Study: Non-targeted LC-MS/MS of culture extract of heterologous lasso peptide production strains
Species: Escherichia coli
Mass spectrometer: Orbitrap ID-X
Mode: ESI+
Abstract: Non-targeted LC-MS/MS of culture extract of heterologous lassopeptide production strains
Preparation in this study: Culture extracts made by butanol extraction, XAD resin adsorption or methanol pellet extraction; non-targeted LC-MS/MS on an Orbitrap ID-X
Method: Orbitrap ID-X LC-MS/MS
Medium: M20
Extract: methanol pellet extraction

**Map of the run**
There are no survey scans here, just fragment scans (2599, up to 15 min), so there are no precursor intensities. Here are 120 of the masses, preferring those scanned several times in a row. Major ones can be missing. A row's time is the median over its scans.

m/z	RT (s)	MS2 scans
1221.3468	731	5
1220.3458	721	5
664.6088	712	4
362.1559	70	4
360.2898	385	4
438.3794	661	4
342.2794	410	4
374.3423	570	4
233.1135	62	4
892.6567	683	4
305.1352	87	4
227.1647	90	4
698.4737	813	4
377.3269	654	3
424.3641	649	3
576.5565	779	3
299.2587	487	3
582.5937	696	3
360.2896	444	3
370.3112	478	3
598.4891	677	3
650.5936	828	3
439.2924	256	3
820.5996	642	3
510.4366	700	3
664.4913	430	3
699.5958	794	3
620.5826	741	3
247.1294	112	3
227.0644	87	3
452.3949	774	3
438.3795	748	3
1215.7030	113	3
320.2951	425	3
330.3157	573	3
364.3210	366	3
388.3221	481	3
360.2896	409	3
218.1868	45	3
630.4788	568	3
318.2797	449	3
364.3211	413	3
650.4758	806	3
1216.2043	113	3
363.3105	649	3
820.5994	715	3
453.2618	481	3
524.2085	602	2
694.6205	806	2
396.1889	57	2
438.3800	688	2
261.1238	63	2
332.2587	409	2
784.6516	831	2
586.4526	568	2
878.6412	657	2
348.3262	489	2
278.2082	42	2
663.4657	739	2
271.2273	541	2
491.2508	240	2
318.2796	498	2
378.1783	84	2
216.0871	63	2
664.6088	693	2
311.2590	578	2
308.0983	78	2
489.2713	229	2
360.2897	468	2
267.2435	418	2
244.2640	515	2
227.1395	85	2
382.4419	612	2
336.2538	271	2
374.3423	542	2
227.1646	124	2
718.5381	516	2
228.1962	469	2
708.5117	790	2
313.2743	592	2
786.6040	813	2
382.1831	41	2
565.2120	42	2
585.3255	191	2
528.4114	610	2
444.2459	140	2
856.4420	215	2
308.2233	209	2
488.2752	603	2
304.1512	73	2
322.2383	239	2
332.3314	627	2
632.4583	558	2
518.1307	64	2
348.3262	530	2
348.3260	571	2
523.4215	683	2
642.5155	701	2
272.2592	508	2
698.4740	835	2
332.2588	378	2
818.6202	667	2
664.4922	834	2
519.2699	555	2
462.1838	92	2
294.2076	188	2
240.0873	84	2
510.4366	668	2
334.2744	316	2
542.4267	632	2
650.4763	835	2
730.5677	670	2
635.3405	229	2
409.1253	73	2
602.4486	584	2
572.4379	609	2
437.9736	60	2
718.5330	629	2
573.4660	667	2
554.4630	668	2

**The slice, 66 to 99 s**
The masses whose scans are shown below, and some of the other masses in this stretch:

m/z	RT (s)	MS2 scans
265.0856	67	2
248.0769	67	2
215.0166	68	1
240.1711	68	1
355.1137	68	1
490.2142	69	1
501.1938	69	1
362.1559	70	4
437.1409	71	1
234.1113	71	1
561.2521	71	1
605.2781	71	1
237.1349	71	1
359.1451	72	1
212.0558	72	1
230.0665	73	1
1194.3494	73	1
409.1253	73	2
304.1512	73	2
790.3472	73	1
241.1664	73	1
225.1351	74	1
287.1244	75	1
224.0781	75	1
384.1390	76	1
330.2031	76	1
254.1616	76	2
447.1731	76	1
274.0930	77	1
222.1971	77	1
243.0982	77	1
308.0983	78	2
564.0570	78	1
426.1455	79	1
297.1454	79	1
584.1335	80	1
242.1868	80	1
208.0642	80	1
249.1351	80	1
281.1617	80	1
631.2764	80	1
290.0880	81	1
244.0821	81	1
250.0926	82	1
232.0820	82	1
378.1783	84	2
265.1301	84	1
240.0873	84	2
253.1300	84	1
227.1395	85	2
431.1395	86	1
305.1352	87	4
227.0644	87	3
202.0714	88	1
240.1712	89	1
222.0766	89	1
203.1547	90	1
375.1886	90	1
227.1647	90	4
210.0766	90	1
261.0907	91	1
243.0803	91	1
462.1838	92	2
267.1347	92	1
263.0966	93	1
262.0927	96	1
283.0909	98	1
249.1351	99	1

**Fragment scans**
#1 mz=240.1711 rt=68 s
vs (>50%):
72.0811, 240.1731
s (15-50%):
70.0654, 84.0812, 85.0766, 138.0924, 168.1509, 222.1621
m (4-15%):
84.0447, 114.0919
Small ions: 114.0919 C6H12NO+, 85.0766 C4H9N2+, 84.0812 C5H10N+, 84.0447 C4H6NO+, 72.0811 C4H10N+, 70.0654 C4H8N+. Commonly read as 84.0812 (lysine or pipecolate immonium), 70.0654 (proline immonium), though other structures fit.

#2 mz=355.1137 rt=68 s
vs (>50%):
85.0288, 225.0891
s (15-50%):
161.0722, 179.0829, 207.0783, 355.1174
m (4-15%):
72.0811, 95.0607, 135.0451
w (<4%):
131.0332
Small ions: 95.0607 C5H7N2+, 85.0288 C4H5O2+.

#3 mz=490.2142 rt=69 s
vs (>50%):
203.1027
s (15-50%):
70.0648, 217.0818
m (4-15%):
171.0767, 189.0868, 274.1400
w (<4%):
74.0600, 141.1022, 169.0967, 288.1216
C19H32N5O10+; most likely C19H31N5O10 as [M+H]+. No structure assigned.
Annotated peaks: m/z 274.1400 C11H20N3O5+; m/z 217.0818 C8H13N2O5+; m/z 203.1027 C8H15N2O4+; m/z 189.0868 C7H13N2O4+; m/z 171.0767 C7H11N2O3+; m/z 70.0648 C4H8N+

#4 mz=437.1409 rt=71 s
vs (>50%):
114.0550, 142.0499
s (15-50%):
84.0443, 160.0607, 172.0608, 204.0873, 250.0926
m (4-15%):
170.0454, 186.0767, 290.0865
Ranked ion formulas (unconfirmed): C16H25N2O12+, score 0.86. The first would be C16H24N2O12 as [M+H]+. If C16H25N2O12+: assigned ions: 290.0865 C11H16NO8+, 250.0926 C9H16NO7+, 204.0873 C8H14NO5+, 186.0767 C8H12NO4+, 172.0608 C7H10NO4+, 170.0454 C7H8NO4+, 160.0607 C6H10NO4+, 142.0499 C6H8NO3+, 114.0550 C5H8NO2+, 84.0443 C4H6NO+.

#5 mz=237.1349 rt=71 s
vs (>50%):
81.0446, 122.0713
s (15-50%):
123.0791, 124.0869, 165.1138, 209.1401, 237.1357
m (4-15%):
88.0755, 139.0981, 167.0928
C11H17N4O2+; most likely C11H16N4O2 as [M+H]+. No structure assigned.
Annotated peaks: m/z 237.1357 precursor; m/z 209.1401 C10H17N4O+ loss of CO; m/z 167.0928 C7H11N4O+ loss of C4H6O; m/z 165.1138 C8H13N4+ loss of C3H4O2; m/z 139.0981 C6H11N4+ loss of C5H6O2; m/z 124.0869 C6H10N3+; m/z 123.0791 C6H9N3+•; m/z 122.0713 C6H8N3+; m/z 88.0755 C4H10NO+; m/z 81.0446 C4H5N2+

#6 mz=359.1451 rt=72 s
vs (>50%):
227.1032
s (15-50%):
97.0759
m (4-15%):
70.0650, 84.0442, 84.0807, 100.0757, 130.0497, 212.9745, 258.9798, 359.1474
Ranked ion formulas (unconfirmed): C15H23N2O8+, score 0.66. If C15H23N2O8+: assigned product ions: 227.1032 C10H15N2O4+, 130.0497 C5H8NO3+, 100.0757 C5H10NO+, 97.0759 C5H9N2+, 84.0807 C5H10N+, 84.0442 C4H6NO+, 70.0650 C4H8N+. Losses from the precursor: C5H8O4 to 227.1032.

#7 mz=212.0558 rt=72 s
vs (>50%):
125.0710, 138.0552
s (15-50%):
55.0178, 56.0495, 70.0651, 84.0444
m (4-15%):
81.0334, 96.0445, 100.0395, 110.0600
Composition C9H10NO5+; not identified further.
Annotated peaks: m/z 138.0552 C7H8NO2+ loss of C2H2O3; m/z 110.0600 C6H8NO+; m/z 100.0395 C4H6NO2+; m/z 96.0445 C5H6NO+; m/z 84.0444 C4H6NO+; m/z 81.0334 C5H5O+; m/z 56.0495 C3H6N+; m/z 55.0178 C3H3O+
Structure candidates, most likely first: 2-(2,5-dihydroxypyrrol-1-yl)pentanedioic acid, O=C(O)CCC(C(=O)O)n1c(O)ccc1O as [M+H-H2O]+, p=19%; 1-(2,6-dioxooxan-3-yl)pyrrolidine-2,5-dione, O=C1CCC(N2C(=O)CCC2=O)C(=O)O1 as [M+H]+, p=11%; not listed, p=70%

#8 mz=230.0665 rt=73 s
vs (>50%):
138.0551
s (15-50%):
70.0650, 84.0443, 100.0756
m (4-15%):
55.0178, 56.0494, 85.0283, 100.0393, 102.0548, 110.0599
Composition C9H12NO6+; not identified further. Class: Carboxylic acids and derivatives.
Annotated peaks: m/z 138.0551 C7H8NO2+ loss of C2H4O4; m/z 110.0599 C6H8NO+; m/z 102.0548 C4H8NO2+; m/z 100.0756 C5H10NO+; m/z 100.0393 C4H6NO2+; m/z 85.0283 C4H5O2+; m/z 84.0443 C4H6NO+; m/z 70.0650 C4H8N+; m/z 56.0494 C3H6N+; m/z 55.0178 C3H3O+

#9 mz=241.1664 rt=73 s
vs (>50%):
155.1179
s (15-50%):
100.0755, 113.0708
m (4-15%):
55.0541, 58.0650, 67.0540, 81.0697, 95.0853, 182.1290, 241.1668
Ranked ion formulas (unconfirmed): C11H21N4O2+, score 0.55. If C11H21N4O2+: assigned product ions: 182.1290 C9H16N3O+, 155.1179 C8H15N2O+, 113.0708 C5H9N2O+, 100.0755 C5H10NO+, 95.0853 C7H11+, 81.0697 C6H9+, 67.0540 C5H7+, 58.0650 C3H8N+, 55.0541 C4H7+.

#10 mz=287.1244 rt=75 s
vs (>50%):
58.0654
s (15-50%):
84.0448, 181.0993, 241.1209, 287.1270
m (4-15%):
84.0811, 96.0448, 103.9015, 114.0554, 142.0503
Best ion formula, uncertain: C12H19N2O6+.
Annotated peaks: m/z 142.0503 C6H8NO3+; m/z 114.0554 C5H8NO2+; m/z 96.0448 C5H6NO+; m/z 84.0811 C5H10N+; m/z 84.0448 C4H6NO+; m/z 58.0654 C3H8N+

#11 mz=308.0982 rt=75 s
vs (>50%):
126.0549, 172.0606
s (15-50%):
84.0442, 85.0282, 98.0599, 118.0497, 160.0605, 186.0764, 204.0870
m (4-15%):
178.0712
C11H18NO9+; most likely C11H17NO9 as [M+H]+. No structure assigned.
Annotated peaks: m/z 204.0870 C8H14NO5+; m/z 186.0764 C8H12NO4+; m/z 178.0712 C6H12NO5+; m/z 172.0606 C7H10NO4+; m/z 160.0605 C6H10NO4+; m/z 126.0549 C6H8NO2+; m/z 118.0497 C4H8NO3+; m/z 98.0599 C5H8NO+; m/z 85.0282 C4H5O2+; m/z 84.0442 C4H6NO+

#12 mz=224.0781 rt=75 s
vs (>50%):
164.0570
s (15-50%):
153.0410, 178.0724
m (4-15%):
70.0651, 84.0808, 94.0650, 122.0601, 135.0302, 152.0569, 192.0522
C8H10N5O3+; most likely C8H9N5O3 as [M+H]+. No structure assigned.
Annotated peaks: m/z 192.0522 C7H6N5O2+ loss of CH4O; m/z 178.0724 C7H8N5O+ loss of CH2O2; m/z 164.0570 C6H6N5O+ loss of C2H4O2; m/z 153.0410 C5H5N4O2+ loss of C3H5NO; m/z 152.0569 C5H6N5O+ loss of C3H4O2; m/z 135.0302 C5H3N4O+ loss of C3H7NO2; m/z 94.0650 C6H8N+; m/z 84.0808 C5H10N+; m/z 70.0651 C4H8N+
Structure candidates for C8H9N5O3 [M+H]+, most likely first: 2-methoxy-N-(6-oxo-1,7-dihydropurin-2-yl)acetamide, COCC(=O)Nc1nc2nc[nH]c2c(=O)[nH]1, p=36%; N2-Carboxyethyl-guanine, O=C(O)CCNc1nc2nc[nH]c2c(=O)[nH]1, p=9%; not listed, p=55%

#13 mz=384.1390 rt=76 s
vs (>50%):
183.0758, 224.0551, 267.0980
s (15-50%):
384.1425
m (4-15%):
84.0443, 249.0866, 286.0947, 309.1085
C14H23N3NaO8+; most likely C14H23N3O8 as [M+Na]+. No structure assigned. Another ion of the same compound would help confirm this.
Annotated peaks: m/z 309.1085 C14H17N2O6+; m/z 267.0980 C12H15N2O5+; m/z 249.0866 C12H13N2O4+; m/z 224.0551 C10H10NO5+; m/z 183.0758 C8H11N2O3+; m/z 84.0443 C4H6NO+

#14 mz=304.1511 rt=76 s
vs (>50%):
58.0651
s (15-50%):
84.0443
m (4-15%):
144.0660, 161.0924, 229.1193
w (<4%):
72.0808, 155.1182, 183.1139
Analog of Ophthalmic acid (CCC(N)C(=O)N(CC(=O)O)C(=O)CCC(N)C(=O)O); mass difference +14.0157, +CH2. Formula C12H21N3O6, [M+H]+. The scaffold is a hypothesis.
Annotated peaks: m/z 161.0924 C6H13N2O3+; m/z 144.0660 C6H10NO3+; m/z 84.0443 C4H6NO+; m/z 72.0808 C4H10N+; m/z 58.0651 C3H8N+

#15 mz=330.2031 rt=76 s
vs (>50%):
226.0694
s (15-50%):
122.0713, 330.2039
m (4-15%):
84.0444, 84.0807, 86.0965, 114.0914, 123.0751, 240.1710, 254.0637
Small ions: 122.0713 C6H8N3+, 114.0914 C6H12NO+, 86.0965 C5H12N+, 84.0807 C5H10N+, 84.0444 C4H6NO+.

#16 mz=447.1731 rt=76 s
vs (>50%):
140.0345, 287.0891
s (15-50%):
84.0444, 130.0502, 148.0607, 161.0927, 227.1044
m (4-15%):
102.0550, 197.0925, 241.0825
Ranked ion formulas (unconfirmed): C17H27N4O10+, score 0.31. Small ions: 140.0345 C6H6NO3+, 130.0502 C5H8NO3+, 102.0550 C4H8NO2+, 84.0444 C4H6NO+. Commonly read as 84.0444 (glutamate or glutamine fragment), though other structures fit.

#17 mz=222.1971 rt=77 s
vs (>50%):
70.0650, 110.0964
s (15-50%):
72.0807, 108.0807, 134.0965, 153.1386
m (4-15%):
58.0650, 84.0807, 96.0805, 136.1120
Composition C13H24N3+; not identified further.
Annotated peaks: m/z 153.1386 C9H17N2+ loss of C4H7N; m/z 136.1120 C9H14N+ loss of C4H10N2; m/z 134.0965 C9H12N+ loss of C4H12N2; m/z 110.0964 C7H12N+; m/z 108.0807 C7H10N+; m/z 96.0805 C6H10N+; m/z 84.0807 C5H10N+; m/z 72.0807 C4H10N+; m/z 70.0650 C4H8N+; m/z 58.0650 C3H8N+

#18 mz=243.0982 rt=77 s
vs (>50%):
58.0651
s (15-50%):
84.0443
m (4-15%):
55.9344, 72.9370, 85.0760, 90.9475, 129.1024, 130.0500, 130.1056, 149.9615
Best ion formula, uncertain: C10H15N2O5+. Class: Carboxylic acids and derivatives.
Annotated peaks: m/z 130.0500 C5H8NO3+; m/z 129.1024 C6H13N2O+; m/z 85.0760 C4H9N2+; m/z 84.0443 C4H6NO+; m/z 58.0651 C3H8N+

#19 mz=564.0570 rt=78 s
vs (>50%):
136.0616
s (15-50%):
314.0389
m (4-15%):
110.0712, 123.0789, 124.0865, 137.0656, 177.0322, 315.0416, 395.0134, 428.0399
Small ions: 136.0616 C5H6N5+, 124.0865 C6H10N3+, 110.0712 C5H8N3+. Commonly read as 136.0616 (protonated adenine), though other structures fit.

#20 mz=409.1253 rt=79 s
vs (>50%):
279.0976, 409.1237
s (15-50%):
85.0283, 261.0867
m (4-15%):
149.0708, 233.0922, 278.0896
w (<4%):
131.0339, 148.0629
Ranked ion formulas (unconfirmed): C18H21N2O9+, score 0.64. The first would be C18H20N2O9 as [M+H]+. If C18H21N2O9+: peaks explained: 279.0976 C13H15N2O5+, 261.0867 C13H13N2O4+, 233.0922 C12H13N2O3+, 149.0708 C8H9N2O+, 85.0283 C4H5O2+.

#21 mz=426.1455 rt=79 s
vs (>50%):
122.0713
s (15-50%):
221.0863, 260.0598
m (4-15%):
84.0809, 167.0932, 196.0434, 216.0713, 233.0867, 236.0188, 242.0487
Ranked ion formulas (unconfirmed): C16H22FN7O4P+, score 0.82. The first would be C16H21FN7O4P as [M+H]+. If C16H22FN7O4P+: assigned product ions: 260.0598 C9H12FN3O3P+, 84.0809 C5H10N+.

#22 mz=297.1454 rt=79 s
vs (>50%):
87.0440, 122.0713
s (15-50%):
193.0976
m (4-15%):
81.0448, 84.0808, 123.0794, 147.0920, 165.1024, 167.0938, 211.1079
Losses from the precursor: C5H8O4 to 165.1024. Small ions: 165.1024 C9H13N2O+, 147.0920 C9H11N2+, 122.0713 C6H8N3+, 87.0440 C4H7O2+, 81.0448 C4H5N2+.

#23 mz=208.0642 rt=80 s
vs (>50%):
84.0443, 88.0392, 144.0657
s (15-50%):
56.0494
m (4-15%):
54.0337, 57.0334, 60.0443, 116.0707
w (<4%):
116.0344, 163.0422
C7H14NO4S+; most likely C7H13NO4S as [M+H]+. No structure assigned.
Annotated peaks: m/z 144.0657 C6H10NO3+ loss of CH4OS; m/z 116.0707 C5H10NO2+ loss of C2H4O2S; m/z 88.0392 C3H6NO2+; m/z 84.0443 C4H6NO+; m/z 60.0443 C2H6NO+; m/z 57.0334 C3H5O+; m/z 56.0494 C3H6N+; m/z 54.0337 C3H4N+

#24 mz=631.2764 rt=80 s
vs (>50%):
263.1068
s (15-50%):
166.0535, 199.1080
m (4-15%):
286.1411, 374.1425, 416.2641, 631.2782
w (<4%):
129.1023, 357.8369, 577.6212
C26H43N6O10S+; most likely C26H42N6O10S as [M+H]+. No structure assigned. A better scan would help confirm this.
Annotated peaks: m/z 631.2782 precursor; m/z 374.1425 C20H24NO4S+; m/z 199.1080 C9H15N2O3+; m/z 166.0535 C5H12NO3S+
Structure candidates for C26H42N6O10S [M+H]+, most likely first: CS(=O)CCC(NC(=O)C1CCCN1C(=O)C(CCC(=O)O)NC(=O)C(CCCCN)NC(=O)C1CCC(=O)N1)C(=O)O (in silico), p=19%; not listed, p=81%

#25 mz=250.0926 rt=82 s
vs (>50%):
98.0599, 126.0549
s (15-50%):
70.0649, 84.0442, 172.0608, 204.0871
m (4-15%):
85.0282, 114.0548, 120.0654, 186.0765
[M+H]+ of C9H15NO7; a weak lead is CC(O)C(NC(CCC(=O)O)C(=O)O)C(=O)O or something close to it.
Annotated peaks: m/z 204.0871 C8H14NO5+ loss of CH2O2; m/z 186.0765 C8H12NO4+ loss of CH2O2 + H2O; m/z 172.0608 C7H10NO4+ loss of C2H6O3; m/z 126.0549 C6H8NO2+; m/z 120.0654 C4H10NO3+; m/z 114.0548 C5H8NO2+; m/z 98.0599 C5H8NO+; m/z 85.0282 C4H5O2+; m/z 84.0442 C4H6NO+; m/z 70.0649 C4H8N+
Structure candidates for C9H15NO7 [M+H]+, most likely first: CC(O)C(NC(CCC(=O)O)C(=O)O)C(=O)O, p=17%; COC(=O)C(O)CNC(CCC(=O)O)C(=O)O (in silico), p=4%; not listed, p=79%

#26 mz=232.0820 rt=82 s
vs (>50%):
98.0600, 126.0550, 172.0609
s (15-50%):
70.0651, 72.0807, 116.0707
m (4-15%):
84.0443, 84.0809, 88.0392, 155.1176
C9H14NO6+; most likely C9H13NO6 as [M+H]+. No structure assigned.
Annotated peaks: m/z 172.0609 C7H10NO4+ loss of C2H4O2; m/z 126.0550 C6H8NO2+; m/z 116.0707 C5H10NO2+; m/z 98.0600 C5H8NO+; m/z 88.0392 C3H6NO2+; m/z 84.0809 C5H10N+; m/z 84.0443 C4H6NO+; m/z 72.0807 C4H10N+; m/z 70.0651 C4H8N+

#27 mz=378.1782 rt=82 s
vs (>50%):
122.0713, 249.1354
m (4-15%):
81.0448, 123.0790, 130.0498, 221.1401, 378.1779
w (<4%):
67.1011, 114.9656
Ranked ion formulas (unconfirmed): C17H24N5O5+, score 0.28. Losses from the precursor: C5H7NO3 to 249.1354. Small ions: 122.0713 C6H8N3+, 81.0448 C4H5N2+.

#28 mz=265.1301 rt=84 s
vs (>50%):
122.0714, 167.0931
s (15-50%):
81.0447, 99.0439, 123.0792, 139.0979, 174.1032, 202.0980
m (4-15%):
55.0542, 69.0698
C12H17N4O3+; most likely C12H16N4O3 as [M+H]+. No structure assigned.
Annotated peaks: m/z 202.0980 C11H12N3O+ loss of CH5NO2; m/z 174.1032 C10H12N3+ loss of C2H5NO3; m/z 167.0931 C7H11N4O+ loss of C5H6O2; m/z 139.0979 C6H11N4+; m/z 123.0792 C6H9N3+•; m/z 122.0714 C6H8N3+; m/z 99.0439 C5H7O2+; m/z 81.0447 C4H5N2+; m/z 69.0698 C5H9+; m/z 55.0542 C4H7+

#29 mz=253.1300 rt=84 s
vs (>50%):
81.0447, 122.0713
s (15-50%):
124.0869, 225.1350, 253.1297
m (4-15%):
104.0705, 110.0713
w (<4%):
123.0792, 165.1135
Best ion formula, uncertain: C11H17N4O3+.
Annotated peaks: m/z 253.1297 precursor; m/z 225.1350 C10H17N4O2+ loss of CO; m/z 124.0869 C6H10N3+; m/z 122.0713 C6H8N3+; m/z 110.0713 C5H8N3+; m/z 104.0705 C4H10NO2+; m/z 81.0447 C4H5N2+

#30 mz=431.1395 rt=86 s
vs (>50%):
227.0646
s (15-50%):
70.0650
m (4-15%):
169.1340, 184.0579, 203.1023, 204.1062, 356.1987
Small ions: 169.1340 C9H17N2O+, 70.0650 C4H8N+. Commonly read as 70.0650 (proline immonium), though other structures fit.

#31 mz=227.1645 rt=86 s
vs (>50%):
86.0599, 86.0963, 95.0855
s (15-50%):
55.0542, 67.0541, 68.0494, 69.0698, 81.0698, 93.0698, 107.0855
Small ions: 107.0855 C8H11+, 95.0855 C7H11+, 93.0698 C7H9+, 81.0698 C6H9+, 69.0698 C5H9+, 67.0541 C5H7+, 55.0542 C4H7+.

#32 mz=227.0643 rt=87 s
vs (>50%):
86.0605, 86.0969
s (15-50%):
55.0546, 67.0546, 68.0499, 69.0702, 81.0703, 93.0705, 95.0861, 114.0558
Ranked ion formulas (unconfirmed): C7H12N2NaO5+, score 0.11. Small ions: 86.0605 C4H8NO+, 68.0499 C4H6N+.

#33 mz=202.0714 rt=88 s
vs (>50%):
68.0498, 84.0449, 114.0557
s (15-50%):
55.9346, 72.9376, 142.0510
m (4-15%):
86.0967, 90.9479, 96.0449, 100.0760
Composition C8H12NO5+; not identified further.
Annotated peaks: m/z 114.0557 C5H8NO2+ loss of C3H4O3; m/z 100.0760 C5H10NO+; m/z 96.0449 C5H6NO+; m/z 86.0967 C5H12N+; m/z 84.0449 C4H6NO+; m/z 68.0498 C4H6N+
Structure candidates, most likely first: 1-(2-carboxyethyl)-5-oxopyrrolidine-2-carboxylic acid, O=C(O)CCN1C(=O)CCC1C(=O)O as [M+H]+, p=29%; 2-(1-carboxyethylamino)pentanedioic acid, CC(NC(CCC(=O)O)C(=O)O)C(=O)O as [M+H-H2O]+, p=4%; not listed, p=67%

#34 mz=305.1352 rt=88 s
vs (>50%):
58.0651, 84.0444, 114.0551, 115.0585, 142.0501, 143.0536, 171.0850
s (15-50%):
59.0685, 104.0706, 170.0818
C12H21N2O7+; most likely C12H20N2O7 as [M+H]+. No structure assigned. A better scan would help confirm this.
Annotated peaks: m/z 170.0818 C8H12NO3+; m/z 142.0501 C6H8NO3+; m/z 114.0551 C5H8NO2+; m/z 104.0706 C4H10NO2+; m/z 84.0444 C4H6NO+; m/z 58.0651 C3H8N+

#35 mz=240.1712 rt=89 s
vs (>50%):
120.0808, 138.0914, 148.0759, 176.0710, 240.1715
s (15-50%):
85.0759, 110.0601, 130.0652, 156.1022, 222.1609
Best ion formula, uncertain: C12H22N3O2+.
Annotated peaks: m/z 240.1715 precursor; m/z 156.1022 C8H14NO2+ loss of C4H8N2; m/z 148.0759 C9H10NO+; m/z 138.0914 C8H12NO+; m/z 130.0652 C9H8N+; m/z 120.0808 C8H10N+; m/z 110.0601 C6H8NO+; m/z 85.0759 C4H9N2+

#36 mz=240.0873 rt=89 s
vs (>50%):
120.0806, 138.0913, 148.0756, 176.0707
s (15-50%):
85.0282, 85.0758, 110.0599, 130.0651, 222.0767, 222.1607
Composition C11H14NO5+; not identified further.
Annotated peaks: m/z 222.0767 C11H12NO4+ loss of H2O; m/z 176.0707 C10H10NO2+ loss of CH2O2 + H2O; m/z 148.0756 C9H10NO+ loss of C2H4O4; m/z 138.0913 C8H12NO+; m/z 130.0651 C9H8N+; m/z 120.0806 C8H10N+; m/z 110.0599 C6H8NO+; m/z 85.0282 C4H5O2+

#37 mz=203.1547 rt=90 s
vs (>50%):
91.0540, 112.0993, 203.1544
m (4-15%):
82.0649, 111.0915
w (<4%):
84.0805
Composition C13H19N2+; not identified further.
Annotated peaks: m/z 203.1544 precursor; m/z 111.0915 C6H11N2+ loss of C7H8; m/z 91.0540 C7H7+; m/z 82.0649 C5H8N+

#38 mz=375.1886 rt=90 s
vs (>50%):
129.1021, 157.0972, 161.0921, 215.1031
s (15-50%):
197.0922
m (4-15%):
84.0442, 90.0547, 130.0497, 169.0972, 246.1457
C15H27N4O7+; most likely C15H26N4O7 as [M+H]+. No structure assigned. Class: Carboxylic acids and derivatives.
Annotated peaks: m/z 215.1031 C9H15N2O4+; m/z 197.0922 C9H13N2O3+; m/z 169.0972 C8H13N2O2+; m/z 161.0921 C6H13N2O3+; m/z 157.0972 C7H13N2O2+; m/z 130.0497 C5H8NO3+; m/z 129.1021 C6H13N2O+; m/z 90.0547 C3H8NO2+; m/z 84.0442 C4H6NO+

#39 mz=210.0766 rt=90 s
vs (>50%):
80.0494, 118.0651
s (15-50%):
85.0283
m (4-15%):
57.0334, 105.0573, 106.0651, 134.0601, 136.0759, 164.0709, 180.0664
Composition C10H12NO4+; not identified further.
Annotated peaks: m/z 164.0709 C9H10NO2+ loss of CH2O2; m/z 136.0759 C8H10NO+ loss of C2H2O3; m/z 134.0601 C8H8NO+ loss of C2H4O3; m/z 118.0651 C8H8N+ loss of C2H4O4; m/z 106.0651 C7H8N+; m/z 85.0283 C4H5O2+; m/z 80.0494 C5H6N+; m/z 57.0334 C3H5O+

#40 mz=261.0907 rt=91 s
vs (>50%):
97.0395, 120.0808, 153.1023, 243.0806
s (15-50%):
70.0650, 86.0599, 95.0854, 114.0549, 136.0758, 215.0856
[M+H]+ of C10H16N2O4S; a weak lead is Biotin sulfoxide, O=C(O)CCCCC1C2NC(=O)NC2C[S+]1[O-] or something close to it.
Annotated peaks: m/z 243.0806 C10H15N2O3S+ loss of H2O; m/z 215.0856 C9H15N2O2S+ loss of CH2O2; m/z 153.1023 C8H13N2O+; m/z 136.0758 C8H10NO+; m/z 120.0808 C8H10N+; m/z 114.0549 C5H8NO2+; m/z 97.0395 C4H5N2O+; m/z 95.0854 C7H11+; m/z 86.0599 C4H8NO+; m/z 70.0650 C4H8N+
Structure candidates for C10H16N2O4S [M+H]+, most likely first: Biotin sulfoxide, O=C(O)CCCCC1C2NC(=O)NC2C[S+]1[O-], p=42%; O=C(O)CCCCC1SC(O)C2NC(=O)NC12, p=4%; O=C(O)CCCCC1SCC2NC(=O)NC21O, p=4%; not listed, p=50%

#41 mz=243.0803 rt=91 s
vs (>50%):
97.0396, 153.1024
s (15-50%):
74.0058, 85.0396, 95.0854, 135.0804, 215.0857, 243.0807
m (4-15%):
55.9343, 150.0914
Elutes with scan 40, and the two masses fit one molecule, C10H16N2O4S, as [M+H]+ there and [M+H-H2O]+ here. From this scan alone: Ranked ion formulas (unconfirmed): C10H15N2O3S+, score 0.62. The first would be C10H14N2O3S as [M+H]+. If C10H15N2O3S+: peaks explained: 215.0857 C9H15N2O2S+, 153.1024 C8H13N2O+, 150.0914 C9H12NO+, 135.0804 C9H11O+, 97.0396 C4H5N2O+, 95.0854 C7H11+, 85.0396 C3H5N2O+, 74.0058 C2H4NS+. Losses from the precursor: CO to 215.0857.

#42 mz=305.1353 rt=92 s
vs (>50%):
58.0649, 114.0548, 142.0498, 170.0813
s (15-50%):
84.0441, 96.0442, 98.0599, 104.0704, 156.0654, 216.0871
C12H21N2O7+; most likely C12H20N2O7 as [M+H]+. No structure assigned.
Annotated peaks: m/z 216.0871 C9H14NO5+ loss of C3H7NO2; m/z 170.0813 C8H12NO3+; m/z 156.0654 C7H10NO3+; m/z 142.0498 C6H8NO3+; m/z 114.0548 C5H8NO2+; m/z 104.0704 C4H10NO2+; m/z 98.0599 C5H8NO+; m/z 96.0442 C5H6NO+; m/z 84.0441 C4H6NO+; m/z 58.0649 C3H8N+

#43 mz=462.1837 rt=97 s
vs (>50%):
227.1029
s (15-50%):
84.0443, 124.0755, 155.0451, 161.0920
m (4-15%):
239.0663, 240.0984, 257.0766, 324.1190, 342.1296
Best ion formula, uncertain: C17H28N5O10+.
Annotated peaks: m/z 342.1296 C14H20N3O7+; m/z 324.1190 C14H18N3O6+; m/z 257.0766 C10H13N2O6+; m/z 240.0984 C10H14N3O4+; m/z 239.0663 C10H11N2O5+; m/z 227.1029 C10H15N2O4+; m/z 161.0920 C6H13N2O3+; m/z 155.0451 C6H7N2O3+; m/z 124.0755 C7H10NO+; m/z 84.0443 C4H6NO+

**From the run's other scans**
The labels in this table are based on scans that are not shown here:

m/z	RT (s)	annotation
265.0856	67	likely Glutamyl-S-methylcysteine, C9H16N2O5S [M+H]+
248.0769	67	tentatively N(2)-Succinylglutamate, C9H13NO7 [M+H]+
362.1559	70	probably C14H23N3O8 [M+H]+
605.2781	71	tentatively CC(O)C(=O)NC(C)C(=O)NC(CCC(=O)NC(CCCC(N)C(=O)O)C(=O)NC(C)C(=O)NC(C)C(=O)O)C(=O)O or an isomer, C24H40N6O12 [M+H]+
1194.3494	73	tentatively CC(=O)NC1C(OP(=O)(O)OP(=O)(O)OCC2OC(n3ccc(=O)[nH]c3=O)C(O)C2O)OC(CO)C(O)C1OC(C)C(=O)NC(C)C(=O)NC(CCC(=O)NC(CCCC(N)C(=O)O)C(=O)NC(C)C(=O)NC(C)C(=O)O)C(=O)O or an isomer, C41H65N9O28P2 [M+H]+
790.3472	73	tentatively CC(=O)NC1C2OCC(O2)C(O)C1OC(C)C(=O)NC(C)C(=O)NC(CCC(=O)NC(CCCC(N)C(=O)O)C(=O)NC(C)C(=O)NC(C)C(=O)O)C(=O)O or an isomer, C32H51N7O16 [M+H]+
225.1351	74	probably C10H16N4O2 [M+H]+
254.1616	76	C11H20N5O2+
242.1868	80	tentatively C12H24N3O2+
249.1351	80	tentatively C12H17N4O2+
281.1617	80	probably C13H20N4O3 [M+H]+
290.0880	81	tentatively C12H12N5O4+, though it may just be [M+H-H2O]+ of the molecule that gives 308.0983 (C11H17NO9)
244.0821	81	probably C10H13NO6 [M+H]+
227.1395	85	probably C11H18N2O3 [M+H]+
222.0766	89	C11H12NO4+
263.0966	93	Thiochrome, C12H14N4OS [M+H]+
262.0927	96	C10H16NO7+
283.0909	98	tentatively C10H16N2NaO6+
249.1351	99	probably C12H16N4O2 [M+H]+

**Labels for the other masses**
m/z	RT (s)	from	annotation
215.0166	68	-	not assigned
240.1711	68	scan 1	not assigned
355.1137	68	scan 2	not assigned
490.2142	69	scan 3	probably C19H31N5O10 [M+H]+
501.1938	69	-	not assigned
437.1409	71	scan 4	not assigned
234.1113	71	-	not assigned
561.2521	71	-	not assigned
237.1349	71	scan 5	probably C11H16N4O2 [M+H]+
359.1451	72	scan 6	not assigned
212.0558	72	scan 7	C9H10NO5+
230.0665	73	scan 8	C9H12NO6+
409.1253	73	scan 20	not assigned
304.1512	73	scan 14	probably C12H21N3O6 [M+H]+
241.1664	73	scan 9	not assigned
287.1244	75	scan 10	tentatively C12H19N2O6+
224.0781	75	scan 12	probably C8H9N5O3 [M+H]+
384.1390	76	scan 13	probably C14H23N3O8 [M+Na]+
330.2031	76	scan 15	not assigned
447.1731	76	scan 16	not assigned
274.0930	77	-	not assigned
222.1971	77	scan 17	C13H24N3+
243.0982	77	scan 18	tentatively C10H15N2O5+
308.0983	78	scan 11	probably C11H17NO9 [M+H]+
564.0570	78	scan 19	not assigned
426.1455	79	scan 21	not assigned
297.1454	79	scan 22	not assigned
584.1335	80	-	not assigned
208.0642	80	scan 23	probably C7H13NO4S [M+H]+
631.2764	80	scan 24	probably C26H42N6O10S [M+H]+
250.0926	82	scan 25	tentatively CC(O)C(NC(CCC(=O)O)C(=O)O)C(=O)O or an isomer, C9H15NO7 [M+H]+
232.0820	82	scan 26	probably C9H13NO6 [M+H]+
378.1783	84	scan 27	not assigned
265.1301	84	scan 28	probably C12H16N4O3 [M+H]+
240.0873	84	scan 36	C11H14NO5+
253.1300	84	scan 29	tentatively C11H17N4O3+
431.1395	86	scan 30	not assigned
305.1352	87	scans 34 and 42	probably C12H20N2O7 [M+H]+
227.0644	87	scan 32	not assigned
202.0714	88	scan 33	C8H12NO5+
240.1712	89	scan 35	tentatively C12H22N3O2+
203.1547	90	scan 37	C13H19N2+
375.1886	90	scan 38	probably C15H26N4O7 [M+H]+
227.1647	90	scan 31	not assigned
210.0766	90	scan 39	C10H12NO4+
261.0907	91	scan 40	tentatively Biotin sulfoxide or an isomer, C10H16N2O4S [M+H]+
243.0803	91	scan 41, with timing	probably [M+H-H2O]+ of the molecule that gives 261.0907 (tentatively Biotin sulfoxide or an isomer)
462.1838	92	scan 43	tentatively C17H28N5O10+
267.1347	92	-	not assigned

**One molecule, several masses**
- At 91 s, 2 masses probably come from one molecule, tentatively Biotin sulfoxide or an isomer (C10H16N2O4S): 261.0907 [M+H]+ and 243.0803 [M+H-H2O]+.